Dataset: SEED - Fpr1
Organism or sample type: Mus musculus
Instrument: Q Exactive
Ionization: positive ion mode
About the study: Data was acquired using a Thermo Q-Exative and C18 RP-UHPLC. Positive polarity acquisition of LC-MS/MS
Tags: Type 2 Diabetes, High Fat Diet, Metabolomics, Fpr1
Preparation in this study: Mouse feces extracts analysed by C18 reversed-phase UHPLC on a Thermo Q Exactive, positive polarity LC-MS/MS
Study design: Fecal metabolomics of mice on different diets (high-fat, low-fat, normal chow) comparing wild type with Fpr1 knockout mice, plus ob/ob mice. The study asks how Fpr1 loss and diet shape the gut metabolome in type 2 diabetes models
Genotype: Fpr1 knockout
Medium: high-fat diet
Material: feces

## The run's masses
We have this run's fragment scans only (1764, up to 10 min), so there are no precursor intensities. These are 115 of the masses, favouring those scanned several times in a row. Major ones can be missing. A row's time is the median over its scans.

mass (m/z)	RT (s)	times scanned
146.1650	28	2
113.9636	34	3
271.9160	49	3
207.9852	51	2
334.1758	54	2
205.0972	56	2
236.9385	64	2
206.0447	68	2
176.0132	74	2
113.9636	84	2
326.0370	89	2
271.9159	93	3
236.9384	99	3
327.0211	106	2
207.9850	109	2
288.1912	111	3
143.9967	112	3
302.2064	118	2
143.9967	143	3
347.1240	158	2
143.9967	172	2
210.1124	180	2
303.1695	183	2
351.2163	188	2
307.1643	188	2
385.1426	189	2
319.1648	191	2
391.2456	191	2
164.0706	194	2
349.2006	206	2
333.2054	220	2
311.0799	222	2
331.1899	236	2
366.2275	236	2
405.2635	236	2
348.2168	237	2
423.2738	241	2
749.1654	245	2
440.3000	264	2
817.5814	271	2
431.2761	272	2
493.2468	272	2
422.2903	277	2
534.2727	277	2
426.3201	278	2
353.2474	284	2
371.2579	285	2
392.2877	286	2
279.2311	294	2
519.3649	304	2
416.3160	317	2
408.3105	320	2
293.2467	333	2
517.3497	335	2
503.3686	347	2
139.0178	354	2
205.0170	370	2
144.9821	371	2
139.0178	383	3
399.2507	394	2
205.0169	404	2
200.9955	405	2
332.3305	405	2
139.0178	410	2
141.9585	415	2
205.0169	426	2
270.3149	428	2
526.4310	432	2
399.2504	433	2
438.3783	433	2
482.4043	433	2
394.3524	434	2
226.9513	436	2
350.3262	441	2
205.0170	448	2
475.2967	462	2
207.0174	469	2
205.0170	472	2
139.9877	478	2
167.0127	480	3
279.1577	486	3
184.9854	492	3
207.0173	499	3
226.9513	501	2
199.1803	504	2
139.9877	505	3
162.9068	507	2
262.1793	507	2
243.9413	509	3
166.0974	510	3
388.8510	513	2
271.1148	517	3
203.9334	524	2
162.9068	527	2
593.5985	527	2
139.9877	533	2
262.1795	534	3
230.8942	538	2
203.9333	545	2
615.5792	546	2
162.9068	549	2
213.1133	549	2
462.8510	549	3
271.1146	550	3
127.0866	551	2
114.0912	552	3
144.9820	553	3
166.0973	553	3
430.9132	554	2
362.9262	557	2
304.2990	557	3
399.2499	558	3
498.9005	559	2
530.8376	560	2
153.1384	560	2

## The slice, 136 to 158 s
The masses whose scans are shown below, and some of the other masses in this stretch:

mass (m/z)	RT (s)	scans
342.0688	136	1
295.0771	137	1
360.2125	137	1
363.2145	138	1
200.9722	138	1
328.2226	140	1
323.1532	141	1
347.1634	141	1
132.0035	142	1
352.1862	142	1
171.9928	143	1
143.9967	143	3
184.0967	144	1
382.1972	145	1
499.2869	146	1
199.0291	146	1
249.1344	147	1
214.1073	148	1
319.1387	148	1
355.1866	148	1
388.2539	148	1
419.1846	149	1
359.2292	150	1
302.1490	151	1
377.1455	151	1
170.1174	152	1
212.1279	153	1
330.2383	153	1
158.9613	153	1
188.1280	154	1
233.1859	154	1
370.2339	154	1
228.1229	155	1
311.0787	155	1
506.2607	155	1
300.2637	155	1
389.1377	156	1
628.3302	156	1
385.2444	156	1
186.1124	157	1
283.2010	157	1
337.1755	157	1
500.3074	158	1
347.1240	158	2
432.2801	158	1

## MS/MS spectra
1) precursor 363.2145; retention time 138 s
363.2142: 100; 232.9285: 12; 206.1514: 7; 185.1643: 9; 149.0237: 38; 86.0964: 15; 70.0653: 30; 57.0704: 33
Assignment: Fragments with one fitting formula: 86.0964 C5H12N+, 70.0653 C4H8N+, 57.0704 C4H9+. Often a marker: 86.0964 (leucine or isoleucine immonium), 70.0653 (proline immonium); isomers are possible.

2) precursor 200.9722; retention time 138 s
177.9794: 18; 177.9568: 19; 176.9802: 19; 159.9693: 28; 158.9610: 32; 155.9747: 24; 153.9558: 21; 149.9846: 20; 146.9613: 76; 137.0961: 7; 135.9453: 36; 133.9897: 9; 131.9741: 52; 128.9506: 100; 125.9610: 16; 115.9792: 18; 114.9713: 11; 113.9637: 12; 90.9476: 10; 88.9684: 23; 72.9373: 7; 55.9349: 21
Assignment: Probably not a sample metabolite as such: iron adduct ion, FeC5H7NO4+.

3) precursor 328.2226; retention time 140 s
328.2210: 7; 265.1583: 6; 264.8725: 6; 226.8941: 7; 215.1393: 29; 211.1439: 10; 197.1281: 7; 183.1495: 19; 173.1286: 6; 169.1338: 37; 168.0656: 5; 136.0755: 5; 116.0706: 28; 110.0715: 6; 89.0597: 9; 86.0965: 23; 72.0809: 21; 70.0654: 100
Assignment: Likely formula C16H29N3O4 ([M+H]+, ion C16H30N3O4+).
Assigned peaks:
- 70.0654 C4H8N+
- 72.0809 C4H10N+
- 86.0965 C5H12N+
- 110.0715 C5H8N3+
- 116.0706 C5H10NO2+
- 136.0755 C8H10NO+
- 168.0656 C8H10NO3+
- 169.1338 C9H17N2O+
- 173.1286 C8H17N2O2+
- 183.1495 C10H19N2O+
- 197.1281 C10H17N2O2+
- 211.1439 C11H19N2O2+
- 215.1393 C10H19N2O3+
- 328.2210 precursor
Structure candidates for C16H29N3O4 [M+H]+, most likely first:
- Ile-Pro-Val, CCC(C)C(N)C(=O)N1CCCC1C(=O)NC(C(=O)O)C(C)C, p=28%
- Leu-Pro-Val, CC(C)CC(N)C(=O)N1CCCC1C(=O)NC(C(=O)O)C(C)C, p=10%
- CCC(C)C(NC(=O)C1CCCN1C(=O)C(N)C(C)C)C(=O)O, p=3%
- none of these, p=59%

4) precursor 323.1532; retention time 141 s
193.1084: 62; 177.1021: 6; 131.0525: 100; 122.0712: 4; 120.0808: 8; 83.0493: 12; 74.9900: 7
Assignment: Formula candidates: C15H23N4O2S+ 0.71. Top candidate: [M+H]+ of C15H22N4O2S. If C15H23N4O2S+: fragment formulas: 193.1084 C9H13N4O+, 177.1021 C10H13N2O+, 131.0525 C6H11OS+, 122.0712 C6H8N3+, 120.0808 C8H10N+, 83.0493 C5H7O+, 74.9900 C2H3OS+.

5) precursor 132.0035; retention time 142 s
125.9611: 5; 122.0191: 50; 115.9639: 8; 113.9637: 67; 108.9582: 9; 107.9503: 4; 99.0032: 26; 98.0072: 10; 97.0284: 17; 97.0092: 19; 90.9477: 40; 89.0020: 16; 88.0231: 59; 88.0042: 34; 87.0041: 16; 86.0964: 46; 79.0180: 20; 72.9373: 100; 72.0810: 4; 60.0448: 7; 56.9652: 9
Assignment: Not annotated.

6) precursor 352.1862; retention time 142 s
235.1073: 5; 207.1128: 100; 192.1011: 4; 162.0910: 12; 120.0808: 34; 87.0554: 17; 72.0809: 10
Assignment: Likely Ser-Phe-Val, CC(C)C(NC(=O)C(Cc1ccccc1)NC(=O)C(N)CO)C(=O)O or a close isomer (C17H25N3O5, [M+H]+). Likely class: Carboxylic acids and derivatives.
Assigned peaks:
- 72.0809 C4H10N+
- 87.0554 C3H7N2O+
- 120.0808 C8H10N+
- 162.0910 C10H12NO+
- 192.1011 C11H14NO2+
- 207.1128 C11H15N2O2+
- 235.1073 C12H15N2O3+

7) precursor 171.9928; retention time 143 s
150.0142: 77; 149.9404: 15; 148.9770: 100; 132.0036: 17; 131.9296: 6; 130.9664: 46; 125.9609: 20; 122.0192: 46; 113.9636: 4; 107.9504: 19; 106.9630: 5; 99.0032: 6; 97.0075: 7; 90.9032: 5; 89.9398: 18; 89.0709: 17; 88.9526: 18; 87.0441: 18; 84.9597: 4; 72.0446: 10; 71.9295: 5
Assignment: Reads as inorganic or metal-containing ion.

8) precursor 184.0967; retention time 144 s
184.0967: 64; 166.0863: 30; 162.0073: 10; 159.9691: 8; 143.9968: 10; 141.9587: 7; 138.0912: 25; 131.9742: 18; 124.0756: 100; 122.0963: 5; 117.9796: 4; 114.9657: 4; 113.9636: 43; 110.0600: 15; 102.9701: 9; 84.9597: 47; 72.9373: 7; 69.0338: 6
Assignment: Likely formula C9H13NO3 ([M+H]+, ion C9H14NO3+). A better scan would help confirm this.
Assigned peaks:
- 69.0338 C4H5O+
- 110.0600 C6H8NO+ (loss of C3H6O2)
- 122.0963 C8H12N+ (loss of CH2O3)
- 124.0756 C7H10NO+ (loss of C2H4O2)
- 138.0912 C8H12NO+ (loss of CH2O2)
- 166.0863 C9H12NO2+ (loss of H2O)
- 184.0967 precursor
Structure candidates for C9H13NO3 [M+H]+, most likely first:
- CC1(C)OC(=O)C2C(=O)NCCC21, p=6%
- O=C(O)CC12CCCN1C(=O)CC2 (in silico), p=4%
- none of these, p=90%

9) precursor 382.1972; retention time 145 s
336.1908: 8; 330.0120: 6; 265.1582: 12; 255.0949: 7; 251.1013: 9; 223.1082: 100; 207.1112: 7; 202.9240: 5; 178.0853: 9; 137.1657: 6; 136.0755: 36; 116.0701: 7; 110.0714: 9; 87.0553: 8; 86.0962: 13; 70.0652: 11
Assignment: [M+H]+ of C18H27N3O6; a weak lead is Ser-Tyr-Ile, CCC(C)C(NC(=O)C(Cc1ccc(O)cc1)NC(=O)C(N)CO)C(=O)O or something close to it.
Assigned peaks:
- 70.0652 C4H8N+
- 86.0962 C5H12N+
- 87.0553 C3H7N2O+
- 110.0714 C5H8N3+
- 116.0701 C5H10NO2+
- 136.0755 C8H10NO+
- 178.0853 C10H12NO2+
- 223.1082 C11H15N2O3+
- 265.1582 C17H19N3+•
- 336.1908 C17H26N3O4+ (loss of CH2O2)
Structure candidates for C18H27N3O6 [M+H]+, most likely first:
- Ser-Tyr-Ile, CCC(C)C(NC(=O)C(Cc1ccc(O)cc1)NC(=O)C(N)CO)C(=O)O, p=17%
- Ser-Tyr-Leu, CC(C)CC(NC(=O)C(Cc1ccc(O)cc1)NC(=O)C(N)CO)C(=O)O, p=13%
- none of these, p=70%

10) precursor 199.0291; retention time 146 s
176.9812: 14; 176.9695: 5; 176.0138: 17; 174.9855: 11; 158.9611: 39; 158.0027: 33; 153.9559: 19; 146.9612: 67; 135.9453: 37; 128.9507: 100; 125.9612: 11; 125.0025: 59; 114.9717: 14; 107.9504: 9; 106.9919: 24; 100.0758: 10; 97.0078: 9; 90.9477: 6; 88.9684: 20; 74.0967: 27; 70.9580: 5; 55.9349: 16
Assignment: Reads as inorganic or metal-containing ion.

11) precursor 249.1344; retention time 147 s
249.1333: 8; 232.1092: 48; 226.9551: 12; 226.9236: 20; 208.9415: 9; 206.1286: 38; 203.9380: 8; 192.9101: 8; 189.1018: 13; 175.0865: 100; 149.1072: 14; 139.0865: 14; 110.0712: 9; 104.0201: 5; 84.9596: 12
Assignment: Best ion formula, uncertain: C12H17N4O2+.
Assigned peaks:
- 110.0712 C5H8N3+
- 139.0865 C7H11N2O+
- 149.1072 C9H13N2+
- 175.0865 C10H11N2O+ (loss of C2H6N2O)
- 189.1018 C11H13N2O+ (loss of CH4N2O)
- 206.1286 C11H16N3O+ (loss of HNCO)
- 249.1333 precursor

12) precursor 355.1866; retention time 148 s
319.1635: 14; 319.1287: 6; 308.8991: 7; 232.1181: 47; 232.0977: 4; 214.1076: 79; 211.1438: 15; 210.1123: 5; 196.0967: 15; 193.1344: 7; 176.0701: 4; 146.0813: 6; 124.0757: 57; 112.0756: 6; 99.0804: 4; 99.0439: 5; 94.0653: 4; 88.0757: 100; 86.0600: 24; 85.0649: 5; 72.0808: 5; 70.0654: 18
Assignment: Fragments with one fitting formula: 146.0813 C6H12NO3+, 124.0757 C7H10NO+, 112.0756 C6H10NO+, 88.0757 C4H10NO+, 86.0600 C4H8NO+, 85.0649 C5H9O+, 70.0654 C4H8N+. Often a marker: 70.0654 (proline immonium); isomers are possible. Formula candidates: C17H27N2O6+ 0.35.

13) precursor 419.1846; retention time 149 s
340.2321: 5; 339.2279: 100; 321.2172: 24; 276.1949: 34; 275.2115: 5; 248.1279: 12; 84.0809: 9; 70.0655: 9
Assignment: Neutral losses: SO3 to 339.2279. Formula candidates: C18H31N2O7S+ 0.54. If C18H31N2O7S+: fragment formulas: 339.2279 C18H31N2O4+, 321.2172 C18H29N2O3+, 276.1949 C17H26NO2+, 275.2115 C17H27N2O+, 248.1279 C14H18NO3+, 84.0809 C5H10N+, 70.0655 C4H8N+.

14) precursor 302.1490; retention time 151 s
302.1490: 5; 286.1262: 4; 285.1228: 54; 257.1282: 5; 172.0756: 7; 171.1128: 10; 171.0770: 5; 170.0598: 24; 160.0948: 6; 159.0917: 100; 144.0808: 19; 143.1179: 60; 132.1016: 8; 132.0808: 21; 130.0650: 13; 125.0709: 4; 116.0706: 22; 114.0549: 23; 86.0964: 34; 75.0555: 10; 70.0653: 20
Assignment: Likely trp-pro, NC(Cc1c[nH]c2ccccc12)C(=O)N1CCCC1C(=O)O or a close isomer (C16H19N3O3, [M+H]+). Likely class: Carboxylic acids and derivatives.
Assigned peaks:
- 70.0653 C4H8N+
- 75.0555 C2H7N2O+
- 86.0964 C5H12N+
- 114.0549 C5H8NO2+
- 116.0706 C5H10NO2+
- 125.0709 C6H9N2O+
- 130.0650 C9H8N+
- 132.0808 C9H10N+
- 132.1016 C6H14NO2+
- 143.1179 C7H15N2O+
- 144.0808 C10H10N+
- 159.0917 C10H11N2+
- 170.0598 C11H8NO+
- 171.0770 C7H11N2O3+
- 171.1128 C8H15N2O2+
- 172.0756 C11H10NO+
- 257.1282 C15H17N2O2+ (loss of CH3NO)
- 285.1228 C16H17N2O3+ (loss of NH3)
- 302.1490 precursor

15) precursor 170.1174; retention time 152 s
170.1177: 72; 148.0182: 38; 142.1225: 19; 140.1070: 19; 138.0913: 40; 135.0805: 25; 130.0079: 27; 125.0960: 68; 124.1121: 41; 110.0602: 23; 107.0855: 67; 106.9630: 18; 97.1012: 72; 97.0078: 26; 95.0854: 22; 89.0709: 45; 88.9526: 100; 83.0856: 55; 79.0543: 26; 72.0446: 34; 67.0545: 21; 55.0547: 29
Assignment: The ion is C9H16NO2+.
Assigned peaks:
- 55.0547 C4H7+
- 67.0545 C5H7+
- 72.0446 C3H6NO+ (loss of C6H10O)
- 79.0543 C6H7+ (loss of C3H9NO2)
- 83.0856 C6H11+ (loss of C3H5NO2)
- 95.0854 C7H11+ (loss of C2H5NO2)
- 97.1012 C7H13+ (loss of C2H3NO2)
- 107.0855 C8H11+ (loss of CH5NO2)
- 110.0602 C6H8NO+ (loss of C3H8O)
- 124.1121 C8H14N+ (loss of CH2O2)
- 125.0960 C8H13O+ (loss of CH3NO)
- 135.0805 C9H11O+ (loss of H2O + NH3)
- 138.0913 C8H12NO+ (loss of CH4O)
- 140.1070 C8H14NO+ (loss of CH2O)
- 142.1225 C8H16NO+ (loss of CO)
- 170.1177 precursor

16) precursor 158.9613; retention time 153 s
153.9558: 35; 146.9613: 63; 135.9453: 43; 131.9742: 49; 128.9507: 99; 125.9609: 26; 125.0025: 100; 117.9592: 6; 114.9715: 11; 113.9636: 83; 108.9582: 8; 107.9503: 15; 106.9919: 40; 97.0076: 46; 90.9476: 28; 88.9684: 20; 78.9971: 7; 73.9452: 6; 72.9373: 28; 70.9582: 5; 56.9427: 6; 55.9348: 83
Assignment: Reads as salt cluster ion.

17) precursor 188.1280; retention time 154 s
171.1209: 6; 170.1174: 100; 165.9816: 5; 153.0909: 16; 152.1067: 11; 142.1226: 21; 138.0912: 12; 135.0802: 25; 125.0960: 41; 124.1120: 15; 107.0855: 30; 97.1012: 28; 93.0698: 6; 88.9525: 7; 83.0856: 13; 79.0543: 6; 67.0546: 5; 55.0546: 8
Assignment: Tentatively 9-amino-9-oxononanoic acid, NC(=O)CCCCCCCC(=O)O (C9H17NO3, [M+H]+). Likely class: Fatty Acyls.
Assigned peaks:
- 55.0546 C4H7+
- 67.0546 C5H7+
- 79.0543 C6H7+
- 83.0856 C6H11+
- 93.0698 C7H9+
- 97.1012 C7H13+ (loss of C2H5NO3)
- 107.0855 C8H11+
- 124.1120 C8H14N+ (loss of CH2O2 + H2O)
- 125.0960 C8H13O+ (loss of CH5NO2)
- 135.0802 C9H11O+ (loss of 2 H2O + NH3)
- 138.0912 C8H12NO+
- 142.1226 C8H16NO+ (loss of CH2O2)
- 152.1067 C9H14NO+ (loss of 2 H2O)
- 153.0909 C9H13O2+ (loss of H2O + NH3)
- 170.1174 C9H16NO2+ (loss of H2O)
Structure candidates for C9H17NO3 [M+H]+, most likely first:
- 9-amino-9-oxononanoic acid, NC(=O)CCCCCCCC(=O)O, p=52%
- 8-amino-7-oxononanoic acid, CC(N)C(=O)CCCCCC(=O)O, p=7%
- 8-amino-2-methyl-8-oxooctanoic acid, CC(CCCCCC(N)=O)C(=O)O, p=5%
- none of these, p=36%

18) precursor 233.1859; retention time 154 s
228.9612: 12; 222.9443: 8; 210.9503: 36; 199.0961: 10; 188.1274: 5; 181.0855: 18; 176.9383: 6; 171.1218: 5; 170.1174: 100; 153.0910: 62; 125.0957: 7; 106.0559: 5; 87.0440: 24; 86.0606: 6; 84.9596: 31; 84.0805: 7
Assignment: Best ion formula, uncertain: C11H25N2O3+. Much of the strong signal is not assigned to this ion.

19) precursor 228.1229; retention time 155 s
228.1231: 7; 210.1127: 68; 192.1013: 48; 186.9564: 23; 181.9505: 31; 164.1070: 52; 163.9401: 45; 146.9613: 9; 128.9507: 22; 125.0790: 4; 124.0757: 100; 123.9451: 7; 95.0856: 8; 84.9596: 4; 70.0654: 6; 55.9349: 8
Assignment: Best ion formula, uncertain: C11H18NO4+.
Assigned peaks:
- 70.0654 C4H8N+
- 95.0856 C7H11+
- 124.0757 C7H10NO+
- 164.1070 C10H14NO+ (loss of CH2O2 + H2O)
- 192.1013 C11H14NO2+ (loss of 2 H2O)
- 210.1127 C11H16NO3+ (loss of H2O)
- 228.1231 precursor

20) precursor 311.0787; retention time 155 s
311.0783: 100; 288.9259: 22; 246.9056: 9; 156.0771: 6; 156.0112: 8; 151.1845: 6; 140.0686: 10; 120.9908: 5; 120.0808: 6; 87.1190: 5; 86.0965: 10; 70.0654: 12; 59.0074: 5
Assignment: Fragments with one fitting formula: 120.0808 C8H10N+, 86.0965 C5H12N+, 70.0654 C4H8N+. Often a marker: 120.0808 (phenylalanine immonium), 86.0965 (leucine or isoleucine immonium), 70.0654 (proline immonium); isomers are possible.

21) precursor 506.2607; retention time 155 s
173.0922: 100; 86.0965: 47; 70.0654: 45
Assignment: [M+H]+ of C24H35N5O7; a weak lead is CC(C)CC(N)C(=O)N1CCCC1C(=O)NCC(=O)NC(Cc1ccc(O)cc1)C(=O)NCC(=O)O or something close to it. Likely class: Polypeptides.
Assigned peaks:
- 70.0654 C4H8N+
- 86.0965 C5H12N+
- 173.0922 C7H13N2O3+

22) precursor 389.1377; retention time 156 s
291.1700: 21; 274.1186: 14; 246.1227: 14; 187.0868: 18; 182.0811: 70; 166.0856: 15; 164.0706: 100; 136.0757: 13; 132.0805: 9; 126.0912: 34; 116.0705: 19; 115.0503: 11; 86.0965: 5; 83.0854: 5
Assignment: Fragments with one fitting formula: 136.0757 C8H10NO+, 132.0805 C9H10N+, 126.0912 C7H12NO+, 116.0705 C5H10NO2+, 115.0503 C4H7N2O2+, 83.0854 C6H11+. Formula candidates: C16H25N2O7S+ 0.22.

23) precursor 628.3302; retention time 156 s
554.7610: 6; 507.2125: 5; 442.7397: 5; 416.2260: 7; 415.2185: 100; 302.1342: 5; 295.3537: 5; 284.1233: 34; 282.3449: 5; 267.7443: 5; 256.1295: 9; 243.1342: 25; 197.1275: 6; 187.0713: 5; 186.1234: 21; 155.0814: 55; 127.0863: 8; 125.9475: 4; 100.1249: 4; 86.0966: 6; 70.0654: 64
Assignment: Likely formula C27H45N7O10 ([M+H]+, ion C27H46N7O10+). Likely class: Carboxylic acids and derivatives.
Assigned peaks:
- 70.0654 C4H8N+
- 86.0966 C5H12N+
- 127.0863 C6H11N2O+
- 155.0814 C7H11N2O2+
- 186.1234 C8H16N3O2+
- 187.0713 C7H11N2O4+
- 197.1275 C10H17N2O2+
- 284.1233 C12H18N3O5+
- 302.1342 C12H20N3O6+
- 415.2185 C18H31N4O7+

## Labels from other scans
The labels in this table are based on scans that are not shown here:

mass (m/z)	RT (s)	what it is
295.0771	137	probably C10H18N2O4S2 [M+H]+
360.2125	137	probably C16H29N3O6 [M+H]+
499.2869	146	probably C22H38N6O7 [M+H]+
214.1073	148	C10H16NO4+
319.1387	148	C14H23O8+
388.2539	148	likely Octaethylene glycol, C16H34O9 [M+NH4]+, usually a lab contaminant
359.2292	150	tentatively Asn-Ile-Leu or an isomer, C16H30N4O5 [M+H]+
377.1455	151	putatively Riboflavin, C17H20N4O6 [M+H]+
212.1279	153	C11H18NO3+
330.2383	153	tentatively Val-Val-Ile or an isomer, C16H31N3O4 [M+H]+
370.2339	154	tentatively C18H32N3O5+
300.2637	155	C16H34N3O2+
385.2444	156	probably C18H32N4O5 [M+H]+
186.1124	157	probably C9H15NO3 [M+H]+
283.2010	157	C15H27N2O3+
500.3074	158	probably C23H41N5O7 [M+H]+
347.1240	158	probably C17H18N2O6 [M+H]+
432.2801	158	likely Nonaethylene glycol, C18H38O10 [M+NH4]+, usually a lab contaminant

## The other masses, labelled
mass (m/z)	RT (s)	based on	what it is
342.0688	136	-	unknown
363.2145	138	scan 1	unknown
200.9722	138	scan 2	probably an iron adduct ion
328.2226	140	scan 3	probably C16H29N3O4 [M+H]+
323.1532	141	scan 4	unknown
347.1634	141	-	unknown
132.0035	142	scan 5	unknown
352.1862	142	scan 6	likely Ser-Phe-Val or an isomer, C17H25N3O5 [M+H]+
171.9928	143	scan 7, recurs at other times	probably an inorganic or metal-containing ion (perhaps background, or a peak's tail)
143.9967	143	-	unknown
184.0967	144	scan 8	probably C9H13NO3 [M+H]+
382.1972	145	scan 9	tentatively Ser-Tyr-Ile or an isomer, C18H27N3O6 [M+H]+
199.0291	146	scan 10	probably an inorganic or metal-containing ion
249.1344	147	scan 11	tentatively C12H17N4O2+
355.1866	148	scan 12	unknown
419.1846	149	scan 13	unknown
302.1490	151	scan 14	likely trp-pro or an isomer, C16H19N3O3 [M+H]+
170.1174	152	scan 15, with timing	probably [M+H-H2O]+ of the molecule that gives 188.1280 (tentatively 9-amino-9-oxononanoic acid)
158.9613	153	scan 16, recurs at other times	probably a salt cluster ion (perhaps background, or a peak's tail)
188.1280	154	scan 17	tentatively 9-amino-9-oxononanoic acid, C9H17NO3 [M+H]+
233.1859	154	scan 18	tentatively C11H25N2O3+ (the spectrum may be mixed)
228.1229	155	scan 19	tentatively C11H18NO4+
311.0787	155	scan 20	unknown
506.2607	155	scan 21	tentatively CC(C)CC(N)C(=O)N1CCCC1C(=O)NCC(=O)NC(Cc1ccc(O)cc1)C(=O)NCC(=O)O or an isomer, C24H35N5O7 [M+H]+
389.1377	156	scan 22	unknown
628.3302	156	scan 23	probably C27H45N7O10 [M+H]+
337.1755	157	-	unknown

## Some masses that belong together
- At 154 s, 2 masses probably come from one molecule, tentatively 9-amino-9-oxononanoic acid (C9H17NO3): 188.1280 [M+H]+ and 170.1174 [M+H-H2O]+.